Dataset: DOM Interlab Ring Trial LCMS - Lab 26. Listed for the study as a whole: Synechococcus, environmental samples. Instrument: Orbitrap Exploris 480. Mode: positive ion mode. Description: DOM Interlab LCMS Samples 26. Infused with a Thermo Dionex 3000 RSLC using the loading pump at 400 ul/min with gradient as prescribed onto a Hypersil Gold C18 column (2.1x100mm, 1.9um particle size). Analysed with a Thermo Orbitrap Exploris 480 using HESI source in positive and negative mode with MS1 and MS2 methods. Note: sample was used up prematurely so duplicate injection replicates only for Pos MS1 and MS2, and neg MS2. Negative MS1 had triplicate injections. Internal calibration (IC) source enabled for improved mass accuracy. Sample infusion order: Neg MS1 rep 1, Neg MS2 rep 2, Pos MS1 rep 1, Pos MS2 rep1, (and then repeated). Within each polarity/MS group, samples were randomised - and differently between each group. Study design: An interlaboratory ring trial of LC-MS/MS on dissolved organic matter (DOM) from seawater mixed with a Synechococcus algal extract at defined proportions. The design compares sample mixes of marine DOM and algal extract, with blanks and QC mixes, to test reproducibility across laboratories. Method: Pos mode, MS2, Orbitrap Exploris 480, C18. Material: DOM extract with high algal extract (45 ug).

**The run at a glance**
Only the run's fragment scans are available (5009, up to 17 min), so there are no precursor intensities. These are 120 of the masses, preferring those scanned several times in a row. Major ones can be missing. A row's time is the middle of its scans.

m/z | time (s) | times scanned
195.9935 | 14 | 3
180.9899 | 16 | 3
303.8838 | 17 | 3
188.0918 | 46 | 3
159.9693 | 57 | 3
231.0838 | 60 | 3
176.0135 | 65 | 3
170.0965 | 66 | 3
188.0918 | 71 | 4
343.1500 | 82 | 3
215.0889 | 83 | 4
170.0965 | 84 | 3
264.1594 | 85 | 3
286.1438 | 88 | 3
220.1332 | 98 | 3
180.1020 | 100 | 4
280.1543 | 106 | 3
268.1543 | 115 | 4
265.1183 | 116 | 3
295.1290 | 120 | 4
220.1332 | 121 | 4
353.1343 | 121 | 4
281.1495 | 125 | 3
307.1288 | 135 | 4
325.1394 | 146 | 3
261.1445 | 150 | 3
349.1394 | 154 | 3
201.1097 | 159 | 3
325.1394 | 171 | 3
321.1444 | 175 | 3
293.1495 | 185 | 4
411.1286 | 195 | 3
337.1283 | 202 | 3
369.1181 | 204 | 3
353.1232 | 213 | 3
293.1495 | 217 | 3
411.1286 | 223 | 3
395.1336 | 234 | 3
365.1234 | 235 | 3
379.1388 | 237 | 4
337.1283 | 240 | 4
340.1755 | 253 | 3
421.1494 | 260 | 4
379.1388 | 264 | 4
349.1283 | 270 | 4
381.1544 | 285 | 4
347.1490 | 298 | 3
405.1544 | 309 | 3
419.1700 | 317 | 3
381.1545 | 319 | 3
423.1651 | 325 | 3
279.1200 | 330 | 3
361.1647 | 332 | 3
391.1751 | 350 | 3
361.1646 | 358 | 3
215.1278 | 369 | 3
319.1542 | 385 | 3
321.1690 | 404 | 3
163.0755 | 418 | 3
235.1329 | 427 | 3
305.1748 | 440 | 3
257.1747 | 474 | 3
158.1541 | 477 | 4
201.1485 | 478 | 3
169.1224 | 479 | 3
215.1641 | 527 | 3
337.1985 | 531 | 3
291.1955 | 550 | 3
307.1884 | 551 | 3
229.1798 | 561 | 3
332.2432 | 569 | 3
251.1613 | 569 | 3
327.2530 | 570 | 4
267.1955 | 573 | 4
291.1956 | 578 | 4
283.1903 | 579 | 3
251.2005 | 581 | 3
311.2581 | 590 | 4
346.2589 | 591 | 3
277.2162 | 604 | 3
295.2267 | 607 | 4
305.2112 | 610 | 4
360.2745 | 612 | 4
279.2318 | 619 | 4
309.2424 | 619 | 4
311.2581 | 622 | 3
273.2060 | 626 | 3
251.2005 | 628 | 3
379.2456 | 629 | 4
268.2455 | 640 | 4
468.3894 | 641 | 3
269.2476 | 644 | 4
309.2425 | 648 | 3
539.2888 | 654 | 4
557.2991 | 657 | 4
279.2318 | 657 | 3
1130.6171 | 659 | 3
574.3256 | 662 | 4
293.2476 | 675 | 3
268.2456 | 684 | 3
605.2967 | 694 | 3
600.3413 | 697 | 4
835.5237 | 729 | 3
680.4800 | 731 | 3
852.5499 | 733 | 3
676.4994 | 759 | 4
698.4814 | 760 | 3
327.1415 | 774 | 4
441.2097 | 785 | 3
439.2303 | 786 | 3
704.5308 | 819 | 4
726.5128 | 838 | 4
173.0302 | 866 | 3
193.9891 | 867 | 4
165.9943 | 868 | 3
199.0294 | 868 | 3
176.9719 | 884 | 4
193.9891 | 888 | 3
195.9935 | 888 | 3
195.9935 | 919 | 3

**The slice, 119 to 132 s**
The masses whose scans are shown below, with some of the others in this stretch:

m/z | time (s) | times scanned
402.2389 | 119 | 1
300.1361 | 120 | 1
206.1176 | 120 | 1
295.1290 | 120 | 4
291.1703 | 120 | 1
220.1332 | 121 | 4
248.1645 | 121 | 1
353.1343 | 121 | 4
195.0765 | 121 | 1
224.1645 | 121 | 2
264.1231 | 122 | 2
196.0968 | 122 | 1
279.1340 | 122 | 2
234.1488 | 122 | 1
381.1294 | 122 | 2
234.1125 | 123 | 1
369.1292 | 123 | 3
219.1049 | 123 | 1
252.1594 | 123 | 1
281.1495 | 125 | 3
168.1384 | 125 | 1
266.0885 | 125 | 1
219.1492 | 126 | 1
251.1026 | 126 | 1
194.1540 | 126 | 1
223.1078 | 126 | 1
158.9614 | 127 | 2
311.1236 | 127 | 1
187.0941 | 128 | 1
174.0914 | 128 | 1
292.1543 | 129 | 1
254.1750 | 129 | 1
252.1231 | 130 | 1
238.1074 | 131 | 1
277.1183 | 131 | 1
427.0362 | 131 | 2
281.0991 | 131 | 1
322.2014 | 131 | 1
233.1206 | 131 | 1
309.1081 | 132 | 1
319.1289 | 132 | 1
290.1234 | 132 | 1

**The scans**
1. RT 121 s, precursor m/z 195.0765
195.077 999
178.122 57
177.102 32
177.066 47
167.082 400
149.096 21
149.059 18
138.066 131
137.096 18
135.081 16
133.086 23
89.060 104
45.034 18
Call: Likely formula C9H10N2O3 ([M+H]+, ion C9H11N2O3+). Confidence 0.86.
Annotated peaks: m/z 45.034 C2H5O+ (loss of C7H6N2O2); m/z 167.082 C8H11N2O2+ (loss of CO); m/z 177.066 C9H9N2O2+ (loss of H2O); m/z 195.077 C9H11N2O3+ (precursor)

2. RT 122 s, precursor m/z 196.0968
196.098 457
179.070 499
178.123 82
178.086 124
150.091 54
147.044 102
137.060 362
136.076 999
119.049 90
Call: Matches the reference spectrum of Tyrosine methyl ester. Formula C10H13NO3, ion [M+H]+, structure COC(=O)C(N)Cc1ccc(O)cc1.
Annotated peaks: m/z 119.049 C8H7O+ (loss of C2H7NO2); m/z 136.076 C8H10NO+ tyrosine immonium; m/z 137.060 C8H9O2+ (loss of C2H5NO); m/z 147.044 C9H7O2+; m/z 179.070 C10H11O3+ (loss of NH3); m/z 196.098 C10H14NO3+ (precursor)

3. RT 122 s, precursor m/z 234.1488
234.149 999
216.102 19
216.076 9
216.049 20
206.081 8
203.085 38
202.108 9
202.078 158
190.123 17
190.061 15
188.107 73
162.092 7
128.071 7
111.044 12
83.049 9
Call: Tentative composition C14H20NO2+. This spectrum alone may not be enough to confirm it.

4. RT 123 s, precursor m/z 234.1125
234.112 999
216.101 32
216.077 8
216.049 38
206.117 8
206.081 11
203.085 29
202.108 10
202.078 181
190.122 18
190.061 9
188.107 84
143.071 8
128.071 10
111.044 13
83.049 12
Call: Tentative composition C13H16NO3+.

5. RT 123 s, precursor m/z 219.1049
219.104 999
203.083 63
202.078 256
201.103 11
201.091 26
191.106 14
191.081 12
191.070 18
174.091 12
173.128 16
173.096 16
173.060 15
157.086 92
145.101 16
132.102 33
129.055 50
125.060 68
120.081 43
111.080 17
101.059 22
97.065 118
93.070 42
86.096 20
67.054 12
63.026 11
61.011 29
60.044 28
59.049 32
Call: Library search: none. No formula scored well. By mass alone: 157.086 C8H13O3+, 129.055 C6H9O3+, 111.080 C7H11O+, 101.059 C5H9O2+, 97.065 C6H9O+, 60.044 C2H6NO+, 59.049 C3H7O+.

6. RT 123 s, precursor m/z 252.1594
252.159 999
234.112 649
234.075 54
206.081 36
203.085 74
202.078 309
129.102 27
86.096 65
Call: Ion formula C14H22NO3+; adduct and structure open. This ion alone may not settle the call.

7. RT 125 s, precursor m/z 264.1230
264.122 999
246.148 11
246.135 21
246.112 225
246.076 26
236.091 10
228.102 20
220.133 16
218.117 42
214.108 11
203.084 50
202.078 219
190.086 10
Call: Ion formula C14H18NO4+; adduct and structure open.

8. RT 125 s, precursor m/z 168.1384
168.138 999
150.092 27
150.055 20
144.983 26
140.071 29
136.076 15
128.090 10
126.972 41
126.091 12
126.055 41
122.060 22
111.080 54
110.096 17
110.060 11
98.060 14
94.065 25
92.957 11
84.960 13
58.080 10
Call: Tentative composition C10H18NO+.

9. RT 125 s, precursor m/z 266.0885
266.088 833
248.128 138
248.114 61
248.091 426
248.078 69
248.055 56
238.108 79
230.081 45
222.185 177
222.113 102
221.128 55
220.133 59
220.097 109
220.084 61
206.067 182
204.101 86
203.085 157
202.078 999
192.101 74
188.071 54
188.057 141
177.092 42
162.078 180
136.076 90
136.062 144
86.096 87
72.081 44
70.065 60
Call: Tentative composition C10H12N5O4+. This spectrum alone may not be enough to confirm it.

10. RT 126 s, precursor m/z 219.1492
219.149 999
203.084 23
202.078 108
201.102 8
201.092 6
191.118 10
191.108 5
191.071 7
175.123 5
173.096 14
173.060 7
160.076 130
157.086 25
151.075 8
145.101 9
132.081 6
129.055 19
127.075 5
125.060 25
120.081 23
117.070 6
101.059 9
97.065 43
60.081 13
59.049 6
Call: Ion formula C13H19N2O+; adduct and structure open. Confidence 0.98.
Annotated peaks: m/z 59.049 C3H7O+ (loss of C10H12N2); m/z 60.081 C3H10N+ (loss of C10H9NO); m/z 97.065 C6H9O+ (loss of C7H10N2); m/z 117.070 C9H9+ (loss of C4H10N2O); m/z 120.081 C8H10N+ (loss of C5H9NO); m/z 132.081 C9H10N+ (loss of C4H9NO); m/z 145.101 C11H13+ (loss of C2H6N2O); m/z 160.076 C10H10NO+ (loss of C3H9N); m/z 173.096 C12H13O+ (loss of CH6N2); m/z 175.123 C11H15N2+ (loss of C2H4O); m/z 191.118 C11H15N2O+ (loss of C2H4); m/z 219.149 C13H19N2O+ (precursor)

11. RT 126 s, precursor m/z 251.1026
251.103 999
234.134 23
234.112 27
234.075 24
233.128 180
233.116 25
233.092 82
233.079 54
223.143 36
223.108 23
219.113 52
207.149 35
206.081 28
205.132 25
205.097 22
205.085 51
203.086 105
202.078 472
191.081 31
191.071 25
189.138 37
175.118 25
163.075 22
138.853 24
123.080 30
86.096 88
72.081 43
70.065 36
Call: Ion formula C12H15N2O4+; adduct and structure open. A better scan would help confirm this.

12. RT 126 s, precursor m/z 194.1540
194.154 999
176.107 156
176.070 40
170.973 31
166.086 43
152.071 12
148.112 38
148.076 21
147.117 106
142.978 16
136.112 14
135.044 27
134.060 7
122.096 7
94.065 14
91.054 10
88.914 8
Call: Likely formula C12H19NO ([M+H]+, ion C12H20NO+).

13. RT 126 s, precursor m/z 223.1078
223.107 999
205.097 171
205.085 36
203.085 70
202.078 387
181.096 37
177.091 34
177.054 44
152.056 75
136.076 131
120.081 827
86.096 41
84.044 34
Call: Likely formula C11H14N2O3 ([M+H]+, ion C11H15N2O3+). Confidence 0.93. Class: Carboxylic acids and derivatives.
Annotated peaks: m/z 84.044 C4H6NO+ (loss of C7H9NO2); m/z 86.096 C5H12N+ (loss of C6H3NO3); m/z 120.081 C8H10N+ (loss of C3H5NO3); m/z 136.076 C8H10NO+ (loss of C3H5NO2); m/z 177.054 C10H9O3+ (loss of CH6N2); m/z 181.096 C9H13N2O2+ (loss of C2H2O); m/z 205.097 C11H13N2O2+ (loss of H2O); m/z 223.107 C11H15N2O3+ (precursor)

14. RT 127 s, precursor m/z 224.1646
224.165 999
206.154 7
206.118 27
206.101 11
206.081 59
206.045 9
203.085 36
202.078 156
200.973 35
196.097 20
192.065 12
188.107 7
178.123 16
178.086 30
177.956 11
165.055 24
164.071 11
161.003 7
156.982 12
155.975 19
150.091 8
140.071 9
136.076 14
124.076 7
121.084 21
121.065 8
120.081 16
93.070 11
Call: Tentative composition C13H22NO2+. This spectrum alone may not be enough to confirm it.

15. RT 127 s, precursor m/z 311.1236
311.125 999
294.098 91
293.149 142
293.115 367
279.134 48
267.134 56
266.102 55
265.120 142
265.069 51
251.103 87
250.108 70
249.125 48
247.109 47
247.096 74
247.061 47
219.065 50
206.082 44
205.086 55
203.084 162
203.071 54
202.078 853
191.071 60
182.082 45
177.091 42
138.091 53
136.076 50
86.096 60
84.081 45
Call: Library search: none. No formula scored well. Losses from the precursor: NH3 to 294.098, C2H4O2 to 251.103. By mass alone: 138.091 C8H12NO+, 136.076 C8H10NO+, 86.096 C5H12N+, 84.081 C5H10N+.

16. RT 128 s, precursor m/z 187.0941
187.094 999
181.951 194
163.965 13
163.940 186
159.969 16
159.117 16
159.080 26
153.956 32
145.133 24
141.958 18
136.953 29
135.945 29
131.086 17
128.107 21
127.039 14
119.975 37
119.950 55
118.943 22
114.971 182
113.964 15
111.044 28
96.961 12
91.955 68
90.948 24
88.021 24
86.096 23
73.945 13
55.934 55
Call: Likely inorganic or metal-containing ion. Confidence 0.80.

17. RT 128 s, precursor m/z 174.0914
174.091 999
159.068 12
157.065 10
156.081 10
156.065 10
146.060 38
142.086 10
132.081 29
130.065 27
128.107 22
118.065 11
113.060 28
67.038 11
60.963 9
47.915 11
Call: Likely formula C11H11NO ([M+H]+, ion C11H12NO+). Confidence 0.85.
Structure candidates for C11H11NO [M+H]+, most likely first: Louisianin C, C=CCc1cncc2c1C(=O)CC2, p=0.17; other, p=0.83
Annotated peaks: m/z 118.065 C8H8N+ (loss of C3H4O); m/z 130.065 C9H8N+ (loss of C2H4O); m/z 132.081 C9H10N+ (loss of C2H2O); m/z 146.060 C9H8NO+ (loss of C2H4); m/z 156.081 C11H10N+ (loss of H2O); m/z 157.065 C11H9O+ (loss of NH3); m/z 159.068 C10H9NO+•; m/z 174.091 C11H12NO+ (precursor)

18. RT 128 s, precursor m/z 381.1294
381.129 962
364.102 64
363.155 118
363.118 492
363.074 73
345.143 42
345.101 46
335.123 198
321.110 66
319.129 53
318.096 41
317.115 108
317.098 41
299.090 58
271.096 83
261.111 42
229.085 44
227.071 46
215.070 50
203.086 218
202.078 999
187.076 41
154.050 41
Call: Formula C17H20N2O8 ([M+H]+), rings plus double bonds: 9. No structure assigned.
Annotated peaks: m/z 154.050 C7H8NO3+; m/z 187.076 C12H11O2+ (loss of C5H10N2O6); m/z 215.070 C13H11O3+ (loss of C4H10N2O5); m/z 227.071 C14H11O3+ (loss of C3H10N2O5); m/z 229.085 C14H13O3+ (loss of C3H8N2O5); m/z 271.096 C16H15O4+ (loss of CH6N2O4); m/z 317.098 C12H17N2O8+ (loss of C5H4); m/z 318.096 C16H16NO6+ (loss of CH5NO2); m/z 319.129 C16H19N2O5+ (loss of CH2O3); m/z 335.123 C16H19N2O6+ (loss of CH2O2); m/z 363.118 C17H19N2O7+ (loss of H2O); m/z 364.102 C17H18NO8+ (loss of NH3); m/z 381.129 C17H21N2O8+ (precursor)

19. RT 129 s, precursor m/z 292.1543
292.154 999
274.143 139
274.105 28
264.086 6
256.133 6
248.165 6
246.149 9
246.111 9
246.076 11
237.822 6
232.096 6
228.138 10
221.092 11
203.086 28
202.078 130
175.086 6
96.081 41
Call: Likely formula C16H21NO4 ([M+H]+, ion C16H22NO4+). Confidence 0.78.
Structure candidates for C16H21NO4 [M+H]+, most likely first: O=C1CC2CC3C(=O)C4(O)N5CCCC13C4(C2)C(O)CC5, p=0.08; O=C1C=C2C(O)(CCCN3CCC4=CCC(O)CC423)CO1, p=0.05; other, p=0.87
Annotated peaks: m/z 96.081 C6H10N+ (loss of C10H12O4); m/z 228.138 C15H18NO+ (loss of CH2O2 + H2O); m/z 232.096 C13H14NO3+ (loss of C3H8O); m/z 246.149 C15H20NO2+ (loss of CH2O2); m/z 248.165 C15H22NO2+ (loss of CO2); m/z 256.133 C16H18NO2+ (loss of 2 H2O); m/z 274.143 C16H20NO3+ (loss of H2O); m/z 292.154 C16H22NO4+ (precursor)

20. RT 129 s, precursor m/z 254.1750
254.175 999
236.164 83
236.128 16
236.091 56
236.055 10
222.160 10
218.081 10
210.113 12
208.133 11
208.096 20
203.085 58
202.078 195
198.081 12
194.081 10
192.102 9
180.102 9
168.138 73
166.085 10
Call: Tentative composition C14H24NO3+. This spectrum alone may not be enough to confirm it.

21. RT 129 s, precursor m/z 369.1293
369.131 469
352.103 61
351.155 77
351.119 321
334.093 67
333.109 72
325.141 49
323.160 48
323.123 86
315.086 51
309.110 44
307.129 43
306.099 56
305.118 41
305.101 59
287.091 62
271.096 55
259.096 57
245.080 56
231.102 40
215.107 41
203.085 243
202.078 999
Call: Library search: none. Tentative formulas, best first: C16H21N2O8+, score 0.92. If right, neutral C16H20N2O8, [M+H]+. If C16H21N2O8+: fragment formulas: 352.103 C16H18NO8+, 351.119 C16H19N2O7+, 334.093 C16H16NO7+, 333.109 C16H17N2O6+, 323.123 C15H19N2O6+, 307.129 C15H19N2O5+, 259.096 C15H15O4+, 245.080 C14H13O4+, 231.102 C14H15O3+, 215.107 C14H15O2+. Losses from the precursor: H2O to 351.119.

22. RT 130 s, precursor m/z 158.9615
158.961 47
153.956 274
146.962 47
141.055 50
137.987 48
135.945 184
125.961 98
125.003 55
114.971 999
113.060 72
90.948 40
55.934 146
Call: Likely salt cluster ion. Confidence 0.80.

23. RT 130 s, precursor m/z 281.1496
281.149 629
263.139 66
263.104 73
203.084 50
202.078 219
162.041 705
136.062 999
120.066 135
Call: Tentative composition C14H21N2O4+. This ion alone may not settle the call.

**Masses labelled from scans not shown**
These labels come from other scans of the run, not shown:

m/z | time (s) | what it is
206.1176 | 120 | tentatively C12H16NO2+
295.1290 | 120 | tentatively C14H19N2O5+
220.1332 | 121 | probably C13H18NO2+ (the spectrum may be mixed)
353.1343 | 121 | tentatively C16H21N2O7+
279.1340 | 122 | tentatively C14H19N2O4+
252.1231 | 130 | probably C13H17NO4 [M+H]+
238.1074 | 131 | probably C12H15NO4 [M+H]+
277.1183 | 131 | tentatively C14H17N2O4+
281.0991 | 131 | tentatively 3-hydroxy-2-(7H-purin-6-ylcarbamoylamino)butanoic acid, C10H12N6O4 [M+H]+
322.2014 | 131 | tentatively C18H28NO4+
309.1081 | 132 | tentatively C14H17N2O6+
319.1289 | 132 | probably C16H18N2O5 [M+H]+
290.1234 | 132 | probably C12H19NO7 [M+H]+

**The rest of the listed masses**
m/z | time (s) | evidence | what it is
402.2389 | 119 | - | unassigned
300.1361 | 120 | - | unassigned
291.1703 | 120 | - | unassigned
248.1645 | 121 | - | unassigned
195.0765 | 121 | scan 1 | probably C9H10N2O3 [M+H]+
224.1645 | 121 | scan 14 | tentatively C13H22NO2+
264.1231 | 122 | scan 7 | probably C14H18NO4+
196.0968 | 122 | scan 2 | putatively Tyrosine methyl ester, C10H13NO3 [M+H]+
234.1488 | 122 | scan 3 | tentatively C14H20NO2+
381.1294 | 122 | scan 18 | probably C17H20N2O8 [M+H]+
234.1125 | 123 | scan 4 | tentatively C13H16NO3+
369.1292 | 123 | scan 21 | unassigned
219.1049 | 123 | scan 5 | unassigned
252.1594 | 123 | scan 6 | probably C14H22NO3+
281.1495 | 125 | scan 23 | tentatively C14H21N2O4+
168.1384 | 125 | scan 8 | tentatively C10H18NO+
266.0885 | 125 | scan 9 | tentatively C10H12N5O4+
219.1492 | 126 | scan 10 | C13H19N2O+
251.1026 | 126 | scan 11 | probably C12H15N2O4+
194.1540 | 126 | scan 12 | probably C12H19NO [M+H]+
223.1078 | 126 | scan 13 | probably C11H14N2O3 [M+H]+
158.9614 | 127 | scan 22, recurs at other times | probably a salt cluster ion (perhaps background, or a peak's tail)
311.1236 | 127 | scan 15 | unassigned
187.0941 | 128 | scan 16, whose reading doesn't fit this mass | unassigned
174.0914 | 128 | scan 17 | probably C11H11NO [M+H]+
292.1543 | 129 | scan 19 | probably C16H21NO4 [M+H]+
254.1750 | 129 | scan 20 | tentatively C14H24NO3+
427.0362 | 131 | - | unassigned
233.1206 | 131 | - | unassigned